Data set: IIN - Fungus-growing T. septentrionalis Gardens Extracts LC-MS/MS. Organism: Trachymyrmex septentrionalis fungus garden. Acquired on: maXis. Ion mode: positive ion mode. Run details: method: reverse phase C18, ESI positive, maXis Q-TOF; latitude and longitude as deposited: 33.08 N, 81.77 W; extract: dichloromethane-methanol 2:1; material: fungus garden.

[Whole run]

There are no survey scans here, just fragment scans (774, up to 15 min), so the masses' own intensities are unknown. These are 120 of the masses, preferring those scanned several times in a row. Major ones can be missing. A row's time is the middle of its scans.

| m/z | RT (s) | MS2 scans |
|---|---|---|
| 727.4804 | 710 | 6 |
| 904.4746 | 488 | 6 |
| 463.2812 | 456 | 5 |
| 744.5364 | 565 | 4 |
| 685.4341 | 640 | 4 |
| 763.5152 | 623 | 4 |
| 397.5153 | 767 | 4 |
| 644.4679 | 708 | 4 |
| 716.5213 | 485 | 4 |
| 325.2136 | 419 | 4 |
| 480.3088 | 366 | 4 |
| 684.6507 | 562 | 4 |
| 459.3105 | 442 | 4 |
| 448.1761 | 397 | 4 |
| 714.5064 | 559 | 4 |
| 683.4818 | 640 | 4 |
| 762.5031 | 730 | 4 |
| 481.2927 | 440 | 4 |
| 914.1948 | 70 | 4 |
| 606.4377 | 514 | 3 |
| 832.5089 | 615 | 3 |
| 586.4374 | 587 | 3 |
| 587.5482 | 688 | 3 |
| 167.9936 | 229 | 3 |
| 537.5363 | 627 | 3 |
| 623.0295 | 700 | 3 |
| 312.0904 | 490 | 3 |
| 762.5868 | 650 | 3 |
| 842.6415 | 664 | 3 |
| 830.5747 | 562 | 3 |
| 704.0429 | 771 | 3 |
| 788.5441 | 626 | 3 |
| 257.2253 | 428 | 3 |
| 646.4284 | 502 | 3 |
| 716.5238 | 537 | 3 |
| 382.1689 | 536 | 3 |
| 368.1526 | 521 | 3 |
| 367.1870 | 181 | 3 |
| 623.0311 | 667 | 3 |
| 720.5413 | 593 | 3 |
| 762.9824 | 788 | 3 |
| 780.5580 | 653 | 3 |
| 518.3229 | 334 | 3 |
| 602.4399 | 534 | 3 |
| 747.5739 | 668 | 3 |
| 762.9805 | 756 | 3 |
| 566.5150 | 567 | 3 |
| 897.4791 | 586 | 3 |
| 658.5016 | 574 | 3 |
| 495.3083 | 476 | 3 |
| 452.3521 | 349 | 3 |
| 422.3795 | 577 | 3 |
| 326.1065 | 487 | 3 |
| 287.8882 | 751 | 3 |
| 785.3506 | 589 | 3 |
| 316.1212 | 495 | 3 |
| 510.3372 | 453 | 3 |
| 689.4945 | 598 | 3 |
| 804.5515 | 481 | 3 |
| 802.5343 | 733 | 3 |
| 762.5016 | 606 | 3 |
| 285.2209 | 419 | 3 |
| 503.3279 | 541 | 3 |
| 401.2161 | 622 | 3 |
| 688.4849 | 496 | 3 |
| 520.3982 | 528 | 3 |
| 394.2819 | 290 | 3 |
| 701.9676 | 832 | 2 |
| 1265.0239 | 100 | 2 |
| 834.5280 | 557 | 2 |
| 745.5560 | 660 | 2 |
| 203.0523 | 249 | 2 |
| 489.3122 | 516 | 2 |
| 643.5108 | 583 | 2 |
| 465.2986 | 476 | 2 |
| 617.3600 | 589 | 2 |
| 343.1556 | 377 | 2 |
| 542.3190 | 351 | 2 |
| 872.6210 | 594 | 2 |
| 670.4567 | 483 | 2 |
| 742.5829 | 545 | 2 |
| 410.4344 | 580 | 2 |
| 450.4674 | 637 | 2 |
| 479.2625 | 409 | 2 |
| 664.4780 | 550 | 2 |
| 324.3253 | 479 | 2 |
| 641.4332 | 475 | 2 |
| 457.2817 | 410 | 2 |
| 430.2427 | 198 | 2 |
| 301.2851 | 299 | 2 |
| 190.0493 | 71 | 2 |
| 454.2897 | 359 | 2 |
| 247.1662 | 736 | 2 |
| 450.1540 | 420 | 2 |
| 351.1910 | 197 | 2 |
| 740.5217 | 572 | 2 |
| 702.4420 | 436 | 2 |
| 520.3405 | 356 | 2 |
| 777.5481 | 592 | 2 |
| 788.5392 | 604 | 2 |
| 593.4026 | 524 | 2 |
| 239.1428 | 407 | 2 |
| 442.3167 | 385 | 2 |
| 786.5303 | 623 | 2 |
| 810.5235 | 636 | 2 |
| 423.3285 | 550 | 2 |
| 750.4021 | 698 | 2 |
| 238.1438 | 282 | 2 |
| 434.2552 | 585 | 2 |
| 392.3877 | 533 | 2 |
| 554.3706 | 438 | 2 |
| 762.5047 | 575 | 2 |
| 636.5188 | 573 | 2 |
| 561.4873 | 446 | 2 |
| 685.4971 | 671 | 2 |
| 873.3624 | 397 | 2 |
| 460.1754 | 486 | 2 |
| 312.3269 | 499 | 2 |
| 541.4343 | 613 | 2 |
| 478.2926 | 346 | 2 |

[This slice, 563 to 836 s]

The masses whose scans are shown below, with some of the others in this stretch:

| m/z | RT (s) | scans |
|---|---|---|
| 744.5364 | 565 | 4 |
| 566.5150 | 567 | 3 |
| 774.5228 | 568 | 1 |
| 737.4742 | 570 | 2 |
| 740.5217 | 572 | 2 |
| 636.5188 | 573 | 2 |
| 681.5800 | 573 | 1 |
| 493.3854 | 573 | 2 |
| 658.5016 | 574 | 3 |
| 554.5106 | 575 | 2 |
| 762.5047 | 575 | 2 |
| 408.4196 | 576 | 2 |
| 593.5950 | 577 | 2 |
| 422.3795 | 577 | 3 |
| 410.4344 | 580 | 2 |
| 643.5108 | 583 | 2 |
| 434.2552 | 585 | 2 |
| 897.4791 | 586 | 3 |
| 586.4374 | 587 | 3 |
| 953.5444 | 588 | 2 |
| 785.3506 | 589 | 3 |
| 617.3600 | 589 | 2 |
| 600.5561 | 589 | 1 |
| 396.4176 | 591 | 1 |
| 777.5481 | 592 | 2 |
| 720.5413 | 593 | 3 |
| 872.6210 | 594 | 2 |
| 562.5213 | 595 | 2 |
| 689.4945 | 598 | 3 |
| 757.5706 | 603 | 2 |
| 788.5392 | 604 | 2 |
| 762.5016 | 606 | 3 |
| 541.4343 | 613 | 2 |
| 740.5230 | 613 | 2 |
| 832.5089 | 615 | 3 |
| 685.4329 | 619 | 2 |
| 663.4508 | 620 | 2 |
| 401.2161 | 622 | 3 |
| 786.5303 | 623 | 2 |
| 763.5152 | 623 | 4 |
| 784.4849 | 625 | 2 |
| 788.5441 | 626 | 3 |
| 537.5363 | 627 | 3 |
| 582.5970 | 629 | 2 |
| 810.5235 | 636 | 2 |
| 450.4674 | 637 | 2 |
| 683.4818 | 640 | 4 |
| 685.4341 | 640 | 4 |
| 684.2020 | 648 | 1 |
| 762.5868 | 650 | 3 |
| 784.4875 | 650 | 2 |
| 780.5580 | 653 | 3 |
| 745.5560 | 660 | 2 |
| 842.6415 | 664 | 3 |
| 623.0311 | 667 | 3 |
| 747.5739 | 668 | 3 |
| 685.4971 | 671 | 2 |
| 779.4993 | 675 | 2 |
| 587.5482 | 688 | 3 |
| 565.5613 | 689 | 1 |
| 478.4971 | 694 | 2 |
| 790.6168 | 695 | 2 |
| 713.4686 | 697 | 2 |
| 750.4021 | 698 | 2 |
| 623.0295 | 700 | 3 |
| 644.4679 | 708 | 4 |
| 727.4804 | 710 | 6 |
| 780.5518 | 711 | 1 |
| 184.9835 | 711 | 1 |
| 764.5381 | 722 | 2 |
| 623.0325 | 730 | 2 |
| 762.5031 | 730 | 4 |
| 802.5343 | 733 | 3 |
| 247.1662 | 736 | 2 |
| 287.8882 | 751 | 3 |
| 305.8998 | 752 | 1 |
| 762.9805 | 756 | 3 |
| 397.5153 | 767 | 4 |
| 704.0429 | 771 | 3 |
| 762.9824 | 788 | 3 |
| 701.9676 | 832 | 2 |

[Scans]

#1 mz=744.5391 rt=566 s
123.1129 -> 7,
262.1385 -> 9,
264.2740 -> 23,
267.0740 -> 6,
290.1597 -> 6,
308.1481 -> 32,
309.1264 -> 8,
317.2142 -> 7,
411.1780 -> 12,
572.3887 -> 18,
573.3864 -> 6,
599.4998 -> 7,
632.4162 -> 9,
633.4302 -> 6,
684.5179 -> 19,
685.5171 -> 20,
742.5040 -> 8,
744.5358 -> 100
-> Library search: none. No formula scored well. Losses from the precursor: C2H4O2 to 684.5179.

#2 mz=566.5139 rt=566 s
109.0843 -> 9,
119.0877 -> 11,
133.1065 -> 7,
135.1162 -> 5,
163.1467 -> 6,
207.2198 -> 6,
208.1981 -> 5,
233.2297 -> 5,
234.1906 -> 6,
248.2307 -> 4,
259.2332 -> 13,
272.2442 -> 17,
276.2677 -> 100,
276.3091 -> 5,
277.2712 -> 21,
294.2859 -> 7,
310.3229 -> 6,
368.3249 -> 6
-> Ion formula C35H68NO4+; adduct and structure open. Estimated probability 0.91.

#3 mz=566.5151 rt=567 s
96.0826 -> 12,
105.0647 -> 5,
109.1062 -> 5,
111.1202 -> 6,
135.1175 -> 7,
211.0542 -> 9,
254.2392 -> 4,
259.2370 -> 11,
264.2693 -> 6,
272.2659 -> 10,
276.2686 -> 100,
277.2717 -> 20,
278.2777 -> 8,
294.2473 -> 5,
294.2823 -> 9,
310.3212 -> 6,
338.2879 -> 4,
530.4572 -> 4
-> Tentative composition C35H68NO4+. Estimated probability 0.84.

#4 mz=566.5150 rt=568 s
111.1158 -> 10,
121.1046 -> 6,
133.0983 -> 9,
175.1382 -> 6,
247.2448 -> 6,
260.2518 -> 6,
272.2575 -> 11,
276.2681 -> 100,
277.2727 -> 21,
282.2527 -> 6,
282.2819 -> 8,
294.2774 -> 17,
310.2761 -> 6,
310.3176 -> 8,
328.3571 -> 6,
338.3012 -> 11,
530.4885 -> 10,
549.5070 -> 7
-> Peaks explained: 294.2774 C19H36NO+, 276.2681 C19H34N+. Tentative composition C35H68NO4+. Estimated probability 0.84.

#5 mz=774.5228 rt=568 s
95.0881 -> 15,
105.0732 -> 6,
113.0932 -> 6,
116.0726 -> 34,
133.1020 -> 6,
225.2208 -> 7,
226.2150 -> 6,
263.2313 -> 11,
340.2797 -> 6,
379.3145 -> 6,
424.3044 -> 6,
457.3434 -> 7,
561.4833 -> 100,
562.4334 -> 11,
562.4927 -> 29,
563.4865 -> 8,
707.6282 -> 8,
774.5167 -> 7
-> A weak lead: PS 35:2, C41H76NO10P, [M+H]+. A better scan would help confirm this. Estimated probability 0.65.

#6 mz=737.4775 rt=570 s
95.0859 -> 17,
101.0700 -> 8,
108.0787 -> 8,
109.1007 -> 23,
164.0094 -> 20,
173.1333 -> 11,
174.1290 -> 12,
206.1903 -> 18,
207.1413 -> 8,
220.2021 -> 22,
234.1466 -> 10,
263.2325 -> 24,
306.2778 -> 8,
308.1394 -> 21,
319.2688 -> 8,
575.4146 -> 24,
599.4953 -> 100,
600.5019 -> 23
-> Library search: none. No formula scored well. Small ions: 173.1333 C13H17+, 101.0700 C4H9N2O+, 95.0859 C7H11+.

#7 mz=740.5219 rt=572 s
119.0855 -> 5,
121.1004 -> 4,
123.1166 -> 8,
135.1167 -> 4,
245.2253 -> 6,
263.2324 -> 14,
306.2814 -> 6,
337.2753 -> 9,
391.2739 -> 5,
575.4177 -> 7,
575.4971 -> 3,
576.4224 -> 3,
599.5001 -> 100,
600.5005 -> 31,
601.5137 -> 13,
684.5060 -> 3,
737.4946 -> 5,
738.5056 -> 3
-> Assigned ions: 599.5001 C39H67O4+, 337.2753 C21H37O3+, 123.1166 C9H15+. phosphatidylethanolamine; PE 36:4; C41H74NO8P; [M+H]+.

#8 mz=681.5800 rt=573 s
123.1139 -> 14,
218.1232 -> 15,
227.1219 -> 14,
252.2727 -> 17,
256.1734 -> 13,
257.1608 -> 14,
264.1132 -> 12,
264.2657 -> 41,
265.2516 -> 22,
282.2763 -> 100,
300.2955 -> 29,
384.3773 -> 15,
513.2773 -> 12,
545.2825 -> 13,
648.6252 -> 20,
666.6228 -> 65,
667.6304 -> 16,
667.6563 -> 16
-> Tentative composition C40H77N2O6+. A better scan would help confirm this. Much of the strong signal is not assigned to this ion.

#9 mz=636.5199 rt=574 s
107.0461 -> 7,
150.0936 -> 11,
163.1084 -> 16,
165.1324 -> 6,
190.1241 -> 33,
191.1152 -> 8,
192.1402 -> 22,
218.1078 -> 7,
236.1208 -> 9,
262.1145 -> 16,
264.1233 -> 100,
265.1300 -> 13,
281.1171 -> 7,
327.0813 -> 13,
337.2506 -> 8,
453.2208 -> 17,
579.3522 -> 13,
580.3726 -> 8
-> Tentative composition C38H70NO6+. Estimated probability 0.60.

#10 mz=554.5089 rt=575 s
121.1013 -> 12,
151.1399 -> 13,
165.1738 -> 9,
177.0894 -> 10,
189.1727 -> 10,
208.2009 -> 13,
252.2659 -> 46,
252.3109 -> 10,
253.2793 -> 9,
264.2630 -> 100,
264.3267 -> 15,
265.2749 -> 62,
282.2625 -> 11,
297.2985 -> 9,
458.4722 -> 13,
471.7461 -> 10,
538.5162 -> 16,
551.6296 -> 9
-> Tentative composition C34H68NO4+. A better scan would help confirm this. Much of the strong signal is not assigned to this ion.

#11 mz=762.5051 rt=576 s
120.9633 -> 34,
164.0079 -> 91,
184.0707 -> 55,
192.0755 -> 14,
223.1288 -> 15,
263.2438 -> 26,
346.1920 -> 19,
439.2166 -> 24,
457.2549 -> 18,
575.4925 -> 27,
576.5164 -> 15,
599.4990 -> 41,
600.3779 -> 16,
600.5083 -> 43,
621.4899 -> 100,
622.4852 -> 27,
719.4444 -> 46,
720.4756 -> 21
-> Appears at about the same time as scan 7, and together they fit one molecule, C41H74NO8P, as [M+H]+ there and [M+Na]+ here. That would make the ion C41H74NNaO8P+.

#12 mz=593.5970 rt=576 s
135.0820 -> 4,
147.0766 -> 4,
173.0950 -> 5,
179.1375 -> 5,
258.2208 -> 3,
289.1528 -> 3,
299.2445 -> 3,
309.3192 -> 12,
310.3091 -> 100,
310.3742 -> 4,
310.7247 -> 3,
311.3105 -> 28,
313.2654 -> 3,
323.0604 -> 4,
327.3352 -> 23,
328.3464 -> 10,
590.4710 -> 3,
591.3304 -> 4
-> C38H77N2O2+; most likely C38H76N2O2 as [M+H]+. No structure assigned. A better scan would help confirm this. Estimated probability 0.75.
Chance of each structure for C38H76N2O2 [M+H]+:
  0.31 CCCCCCCCCCCCCCCCCC(=O)NCCNC(=O)CCCCCCCCCCCCCCCCC
  0.05 CC(C)CCCCCCCCCCCCCCC(=O)NCCNC(=O)CCCCCCCCCCCCCCC(C)C
  0.64 something else

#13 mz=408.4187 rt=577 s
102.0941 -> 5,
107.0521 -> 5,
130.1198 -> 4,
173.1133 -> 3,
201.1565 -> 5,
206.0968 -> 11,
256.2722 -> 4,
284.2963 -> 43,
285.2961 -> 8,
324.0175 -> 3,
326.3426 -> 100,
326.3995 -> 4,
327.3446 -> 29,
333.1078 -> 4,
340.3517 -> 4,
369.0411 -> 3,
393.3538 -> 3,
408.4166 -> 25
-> C27H54NO+; most likely C27H53NO as [M+H]+. No structure assigned. A better scan would help confirm this. Estimated probability 0.81.
Chance of each structure for C27H53NO [M+H]+:
  0.10 CCCCCCCCCCCCCCCCCC(=O)N(C(C)C)C1CCCCC1 (in silico)
  0.90 something else

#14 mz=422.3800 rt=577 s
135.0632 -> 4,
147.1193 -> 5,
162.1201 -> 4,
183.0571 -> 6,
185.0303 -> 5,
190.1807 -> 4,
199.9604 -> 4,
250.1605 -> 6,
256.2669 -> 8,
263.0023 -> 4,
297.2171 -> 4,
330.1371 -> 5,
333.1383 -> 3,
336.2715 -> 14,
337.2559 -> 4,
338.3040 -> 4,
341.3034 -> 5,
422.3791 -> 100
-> Tentative composition C30H48N+. A better scan would help confirm this.

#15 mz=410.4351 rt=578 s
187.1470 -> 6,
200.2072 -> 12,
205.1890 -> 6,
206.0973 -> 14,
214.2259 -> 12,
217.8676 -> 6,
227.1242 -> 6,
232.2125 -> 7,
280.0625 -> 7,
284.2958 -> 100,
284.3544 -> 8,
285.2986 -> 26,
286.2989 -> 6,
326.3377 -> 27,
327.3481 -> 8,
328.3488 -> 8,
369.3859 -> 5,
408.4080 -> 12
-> Tentative composition C27H56NO+.

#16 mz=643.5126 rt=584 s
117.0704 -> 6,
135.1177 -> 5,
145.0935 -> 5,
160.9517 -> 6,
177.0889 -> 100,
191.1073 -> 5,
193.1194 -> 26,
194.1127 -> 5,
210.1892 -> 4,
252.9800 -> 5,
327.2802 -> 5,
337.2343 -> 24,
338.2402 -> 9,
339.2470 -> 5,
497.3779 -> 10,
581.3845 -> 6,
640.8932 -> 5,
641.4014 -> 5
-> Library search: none. No formula scored well. Small ions: 135.1177 C10H15+, 117.0704 C9H9+.

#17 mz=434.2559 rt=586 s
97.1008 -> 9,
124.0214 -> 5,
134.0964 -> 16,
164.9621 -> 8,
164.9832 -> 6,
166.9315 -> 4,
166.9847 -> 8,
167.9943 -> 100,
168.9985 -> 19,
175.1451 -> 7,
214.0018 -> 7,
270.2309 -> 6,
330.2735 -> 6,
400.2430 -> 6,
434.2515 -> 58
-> Tentative composition C25H40NOS2+. Estimated probability 0.57.
Chance of each structure for C25H39NOS2 [M+H]+:
  0.11 CCCCCCCCCCCCCCCCCC(=O)Sc1nc2ccccc2s1 (in silico)
  0.89 something else

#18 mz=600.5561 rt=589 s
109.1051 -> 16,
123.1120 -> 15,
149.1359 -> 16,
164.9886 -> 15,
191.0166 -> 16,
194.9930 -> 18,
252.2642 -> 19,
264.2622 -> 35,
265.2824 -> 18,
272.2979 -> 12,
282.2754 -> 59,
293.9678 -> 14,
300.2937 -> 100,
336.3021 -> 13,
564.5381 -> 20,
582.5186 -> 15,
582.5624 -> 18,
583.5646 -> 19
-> Tentative composition C36H74NO5+. Much of the strong signal is not assigned to this ion.

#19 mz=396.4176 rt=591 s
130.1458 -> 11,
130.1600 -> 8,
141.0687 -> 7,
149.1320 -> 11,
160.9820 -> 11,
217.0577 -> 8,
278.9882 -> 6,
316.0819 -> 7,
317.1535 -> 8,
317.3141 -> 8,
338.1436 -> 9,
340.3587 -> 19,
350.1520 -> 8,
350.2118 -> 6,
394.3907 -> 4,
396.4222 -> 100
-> Tentative composition C26H54NO+. A better scan would help confirm this.

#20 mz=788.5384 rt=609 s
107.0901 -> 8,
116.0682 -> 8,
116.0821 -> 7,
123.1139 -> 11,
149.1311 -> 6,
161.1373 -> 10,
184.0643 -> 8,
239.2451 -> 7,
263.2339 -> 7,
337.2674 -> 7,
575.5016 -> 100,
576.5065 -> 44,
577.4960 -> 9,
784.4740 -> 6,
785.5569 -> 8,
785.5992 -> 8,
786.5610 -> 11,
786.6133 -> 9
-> Assigned ions: 575.5016 C37H67O4+, 149.1311 C11H17+. Ion formula C42H79NO10P+; adduct and structure open. Estimated probability 0.90. Class: Glycerophospholipids.

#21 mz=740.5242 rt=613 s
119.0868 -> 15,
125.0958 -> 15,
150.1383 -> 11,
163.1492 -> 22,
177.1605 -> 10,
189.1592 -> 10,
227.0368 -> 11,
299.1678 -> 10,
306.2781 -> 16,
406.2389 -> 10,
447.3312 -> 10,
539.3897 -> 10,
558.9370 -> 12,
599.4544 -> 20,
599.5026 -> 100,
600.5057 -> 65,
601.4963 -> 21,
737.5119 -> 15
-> PE 36:4, C41H74NO8P, [M+H]+; phosphatidylethanolamine by its class-specific fragments.

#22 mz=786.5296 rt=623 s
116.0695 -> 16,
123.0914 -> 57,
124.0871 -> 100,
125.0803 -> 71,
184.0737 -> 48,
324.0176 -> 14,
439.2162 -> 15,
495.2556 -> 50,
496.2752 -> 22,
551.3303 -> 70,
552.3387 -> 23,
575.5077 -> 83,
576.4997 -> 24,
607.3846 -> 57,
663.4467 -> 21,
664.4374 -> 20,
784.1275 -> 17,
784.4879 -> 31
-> Tentative composition C42H77NO10P+. Estimated probability 0.58.

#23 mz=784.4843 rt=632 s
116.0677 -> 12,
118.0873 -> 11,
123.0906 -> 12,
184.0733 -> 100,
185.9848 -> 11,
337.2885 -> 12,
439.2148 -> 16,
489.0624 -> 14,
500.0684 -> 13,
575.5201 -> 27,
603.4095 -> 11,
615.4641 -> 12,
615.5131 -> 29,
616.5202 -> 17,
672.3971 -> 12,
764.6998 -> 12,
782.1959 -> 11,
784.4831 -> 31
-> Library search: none. No formula scored well. Small ions: 118.0873 C5H12NO2+.

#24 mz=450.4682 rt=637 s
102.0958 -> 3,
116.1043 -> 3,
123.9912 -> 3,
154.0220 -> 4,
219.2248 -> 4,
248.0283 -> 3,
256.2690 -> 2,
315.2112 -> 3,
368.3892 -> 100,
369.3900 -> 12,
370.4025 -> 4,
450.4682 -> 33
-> Tentative composition C30H60NO+. A better scan would help confirm this. Estimated probability 0.88.

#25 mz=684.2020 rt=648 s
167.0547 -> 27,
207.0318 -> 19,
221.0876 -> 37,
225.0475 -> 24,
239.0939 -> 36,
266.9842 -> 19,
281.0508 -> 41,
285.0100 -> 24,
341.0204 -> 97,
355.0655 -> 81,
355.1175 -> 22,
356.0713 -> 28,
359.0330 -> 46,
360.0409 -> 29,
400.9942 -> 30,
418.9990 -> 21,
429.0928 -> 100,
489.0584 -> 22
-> Reads as siloxane background ion. A better scan would help confirm this. Estimated probability 0.93.

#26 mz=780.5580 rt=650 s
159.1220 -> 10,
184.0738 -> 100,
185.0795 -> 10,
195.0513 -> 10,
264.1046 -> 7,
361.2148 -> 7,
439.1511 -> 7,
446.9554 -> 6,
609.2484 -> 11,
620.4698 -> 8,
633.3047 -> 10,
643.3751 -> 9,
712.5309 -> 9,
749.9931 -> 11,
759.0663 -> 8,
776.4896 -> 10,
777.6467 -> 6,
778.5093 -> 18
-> C44H79NO8P+; most likely C44H78NO8P as [M+H]+. No structure assigned. Estimated probability 0.90. Class: Glycerophospholipids. A better scan would help confirm this.

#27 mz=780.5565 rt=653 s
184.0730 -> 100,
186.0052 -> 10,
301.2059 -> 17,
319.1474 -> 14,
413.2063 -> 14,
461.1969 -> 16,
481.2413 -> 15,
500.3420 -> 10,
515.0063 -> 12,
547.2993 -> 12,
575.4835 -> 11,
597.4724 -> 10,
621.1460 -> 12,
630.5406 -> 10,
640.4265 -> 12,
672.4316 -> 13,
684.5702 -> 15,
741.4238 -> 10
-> Lipid: PC 36:5 (C44H78NO8P, [M+H]+).

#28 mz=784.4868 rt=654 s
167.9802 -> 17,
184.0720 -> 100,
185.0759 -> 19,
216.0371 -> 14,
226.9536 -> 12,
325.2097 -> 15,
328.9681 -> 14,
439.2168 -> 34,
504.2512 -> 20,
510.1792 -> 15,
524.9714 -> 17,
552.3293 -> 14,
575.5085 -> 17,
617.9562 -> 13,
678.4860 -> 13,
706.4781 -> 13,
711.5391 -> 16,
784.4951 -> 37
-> Level 4: C45H71NO8P+.

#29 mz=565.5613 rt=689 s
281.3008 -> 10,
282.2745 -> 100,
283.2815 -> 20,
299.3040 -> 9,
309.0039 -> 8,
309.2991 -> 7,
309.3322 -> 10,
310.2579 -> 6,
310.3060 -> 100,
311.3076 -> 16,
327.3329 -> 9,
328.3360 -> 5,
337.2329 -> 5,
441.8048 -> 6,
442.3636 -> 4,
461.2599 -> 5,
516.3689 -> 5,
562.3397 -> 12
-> Ion formula C36H73N2O2+; adduct and structure open. A better scan would help confirm this. Much of the strong signal is not assigned to this ion.

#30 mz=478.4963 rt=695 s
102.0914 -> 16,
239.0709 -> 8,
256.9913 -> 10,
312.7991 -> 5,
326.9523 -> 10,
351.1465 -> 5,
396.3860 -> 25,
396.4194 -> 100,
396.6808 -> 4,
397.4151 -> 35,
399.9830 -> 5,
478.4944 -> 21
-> Tentative composition C32H64NO+. A better scan would help confirm this. Estimated probability 0.69.

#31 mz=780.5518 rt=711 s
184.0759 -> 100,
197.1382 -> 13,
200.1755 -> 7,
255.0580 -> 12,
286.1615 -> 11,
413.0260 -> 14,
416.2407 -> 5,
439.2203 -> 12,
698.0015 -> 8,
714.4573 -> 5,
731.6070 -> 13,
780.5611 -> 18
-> C44H79NO8P+; most likely C44H78NO8P as [M+H]+. No structure assigned. Estimated probability 0.82. Class: Glycerophospholipids.

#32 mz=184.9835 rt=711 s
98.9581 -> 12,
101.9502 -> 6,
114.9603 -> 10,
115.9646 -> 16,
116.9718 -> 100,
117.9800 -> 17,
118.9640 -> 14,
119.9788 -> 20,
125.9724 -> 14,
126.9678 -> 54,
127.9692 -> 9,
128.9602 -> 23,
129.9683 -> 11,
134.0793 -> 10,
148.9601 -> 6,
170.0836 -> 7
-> Reads as inorganic or metal-containing ion. Estimated probability 0.80.

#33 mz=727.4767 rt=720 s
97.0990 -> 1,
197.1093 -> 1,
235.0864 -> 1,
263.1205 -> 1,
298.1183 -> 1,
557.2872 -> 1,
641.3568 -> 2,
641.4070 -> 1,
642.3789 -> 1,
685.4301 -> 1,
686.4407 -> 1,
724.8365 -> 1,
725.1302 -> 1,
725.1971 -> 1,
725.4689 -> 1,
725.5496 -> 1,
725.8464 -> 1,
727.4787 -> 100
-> Tentative composition C45H69NaO4P+. Another ion of the same compound would help confirm this.

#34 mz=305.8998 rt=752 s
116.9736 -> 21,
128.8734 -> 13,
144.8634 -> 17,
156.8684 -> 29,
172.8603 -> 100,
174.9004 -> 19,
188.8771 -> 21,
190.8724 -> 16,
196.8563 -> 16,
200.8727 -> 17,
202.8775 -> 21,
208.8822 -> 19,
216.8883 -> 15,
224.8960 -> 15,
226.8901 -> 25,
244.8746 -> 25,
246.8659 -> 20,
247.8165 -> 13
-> Tentative composition C4H7Cl2KNO6S+. Another ion of the same compound would help confirm this. Much of the strong signal is not assigned to this ion.

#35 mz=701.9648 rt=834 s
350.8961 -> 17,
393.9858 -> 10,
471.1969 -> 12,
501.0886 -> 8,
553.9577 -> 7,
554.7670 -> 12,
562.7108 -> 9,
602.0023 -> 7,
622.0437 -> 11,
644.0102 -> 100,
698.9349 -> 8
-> Formula only (level 4): C20H23BrFNO18, [M+K]+.

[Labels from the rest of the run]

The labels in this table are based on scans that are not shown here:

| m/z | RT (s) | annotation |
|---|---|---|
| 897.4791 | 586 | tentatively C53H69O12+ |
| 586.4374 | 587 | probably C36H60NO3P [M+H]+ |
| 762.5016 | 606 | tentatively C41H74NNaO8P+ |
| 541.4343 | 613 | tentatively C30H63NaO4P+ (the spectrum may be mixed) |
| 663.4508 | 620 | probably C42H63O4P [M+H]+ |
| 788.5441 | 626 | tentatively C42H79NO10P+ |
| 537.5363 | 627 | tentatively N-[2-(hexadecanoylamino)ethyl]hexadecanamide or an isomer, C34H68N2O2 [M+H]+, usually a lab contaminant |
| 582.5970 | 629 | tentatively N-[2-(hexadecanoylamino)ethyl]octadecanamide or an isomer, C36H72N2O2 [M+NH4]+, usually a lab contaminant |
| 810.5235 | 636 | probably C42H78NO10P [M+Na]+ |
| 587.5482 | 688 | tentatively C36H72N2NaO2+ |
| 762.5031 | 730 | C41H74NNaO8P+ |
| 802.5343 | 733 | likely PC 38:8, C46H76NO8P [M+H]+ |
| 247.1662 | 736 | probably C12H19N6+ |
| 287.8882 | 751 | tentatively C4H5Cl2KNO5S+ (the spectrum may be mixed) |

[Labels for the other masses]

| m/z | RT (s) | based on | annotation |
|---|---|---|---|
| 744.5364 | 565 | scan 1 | unlabelled |
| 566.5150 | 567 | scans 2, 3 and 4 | C35H68NO4+ |
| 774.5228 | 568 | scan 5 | tentatively PS 35:2, C41H76NO10P [M+H]+ |
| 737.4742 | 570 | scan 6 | unlabelled |
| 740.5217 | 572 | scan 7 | PE 36:4, C41H74NO8P [M+H]+ |
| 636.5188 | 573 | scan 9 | tentatively C38H70NO6+ |
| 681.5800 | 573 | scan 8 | tentatively C40H77N2O6+ (the spectrum may be mixed) |
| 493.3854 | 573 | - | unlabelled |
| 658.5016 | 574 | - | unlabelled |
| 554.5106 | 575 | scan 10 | tentatively C34H68NO4+ (the spectrum may be mixed) |
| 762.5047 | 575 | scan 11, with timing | probably [M+Na]+ of the molecule that gives 740.5217 (PE 36:4) |
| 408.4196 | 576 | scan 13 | probably C27H53NO [M+H]+ |
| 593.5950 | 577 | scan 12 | probably C38H76N2O2 [M+H]+ |
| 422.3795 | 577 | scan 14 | tentatively C30H48N+ |
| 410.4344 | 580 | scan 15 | tentatively C27H56NO+ |
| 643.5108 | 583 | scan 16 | unlabelled |
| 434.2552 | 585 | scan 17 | tentatively C25H40NOS2+ |
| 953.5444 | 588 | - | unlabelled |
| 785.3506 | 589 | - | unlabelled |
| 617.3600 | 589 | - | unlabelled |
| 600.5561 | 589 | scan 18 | tentatively C36H74NO5+ (the spectrum may be mixed) |
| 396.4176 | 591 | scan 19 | tentatively C26H54NO+ |
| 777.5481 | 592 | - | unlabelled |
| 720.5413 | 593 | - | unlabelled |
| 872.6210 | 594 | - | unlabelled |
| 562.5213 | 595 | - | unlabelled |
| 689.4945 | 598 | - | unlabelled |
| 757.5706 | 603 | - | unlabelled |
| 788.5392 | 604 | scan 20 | C42H79NO10P+ |
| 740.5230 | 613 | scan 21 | PE 36:4, C41H74NO8P [M+H]+ |
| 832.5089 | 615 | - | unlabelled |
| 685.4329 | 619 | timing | probably [M+Na]+ of the molecule that gives 663.4508 (C42H63O4P) |
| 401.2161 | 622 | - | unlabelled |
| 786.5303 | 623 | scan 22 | tentatively C42H77NO10P+ |
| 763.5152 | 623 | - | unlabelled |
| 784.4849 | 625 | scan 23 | unlabelled |
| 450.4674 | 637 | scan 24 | tentatively C30H60NO+ |
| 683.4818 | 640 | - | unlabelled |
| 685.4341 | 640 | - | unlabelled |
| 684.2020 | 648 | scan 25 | probably a siloxane background ion |
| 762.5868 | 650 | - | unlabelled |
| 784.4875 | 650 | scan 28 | C45H71NO8P+ |
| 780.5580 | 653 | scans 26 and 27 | PC 36:5, C44H78NO8P [M+H]+ |
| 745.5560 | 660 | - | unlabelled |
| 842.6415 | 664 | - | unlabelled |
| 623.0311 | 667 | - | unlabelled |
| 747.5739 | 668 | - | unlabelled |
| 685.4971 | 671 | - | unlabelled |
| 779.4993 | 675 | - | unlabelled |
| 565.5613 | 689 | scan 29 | probably C36H73N2O2+ (the spectrum may be mixed) |
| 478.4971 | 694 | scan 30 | tentatively C32H64NO+ |
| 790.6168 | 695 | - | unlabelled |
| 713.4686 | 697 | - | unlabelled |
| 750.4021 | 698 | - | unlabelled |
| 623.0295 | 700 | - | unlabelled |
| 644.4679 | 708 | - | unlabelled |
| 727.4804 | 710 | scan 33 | tentatively C45H69NaO4P+ |
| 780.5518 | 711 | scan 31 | probably C44H78NO8P [M+H]+ |
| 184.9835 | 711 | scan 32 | probably an inorganic or metal-containing ion |
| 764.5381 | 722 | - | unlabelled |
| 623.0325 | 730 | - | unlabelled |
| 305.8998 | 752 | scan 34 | tentatively C4H7Cl2KNO6S+ (the spectrum may be mixed) |
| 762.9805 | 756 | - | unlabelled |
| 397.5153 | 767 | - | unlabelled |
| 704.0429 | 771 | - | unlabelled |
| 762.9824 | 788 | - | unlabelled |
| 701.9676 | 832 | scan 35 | probably C20H23BrFNO18 [M+K]+ |

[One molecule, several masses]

- At 572 s, 2 masses probably come from one molecule, PE 36:4 (C41H74NO8P): 740.5217 [M+H]+ and 762.5047 [M+Na]+.
- At 620 s, 2 masses probably come from one molecule, C42H63O4P: 663.4508 [M+H]+ and 685.4329 [M+Na]+.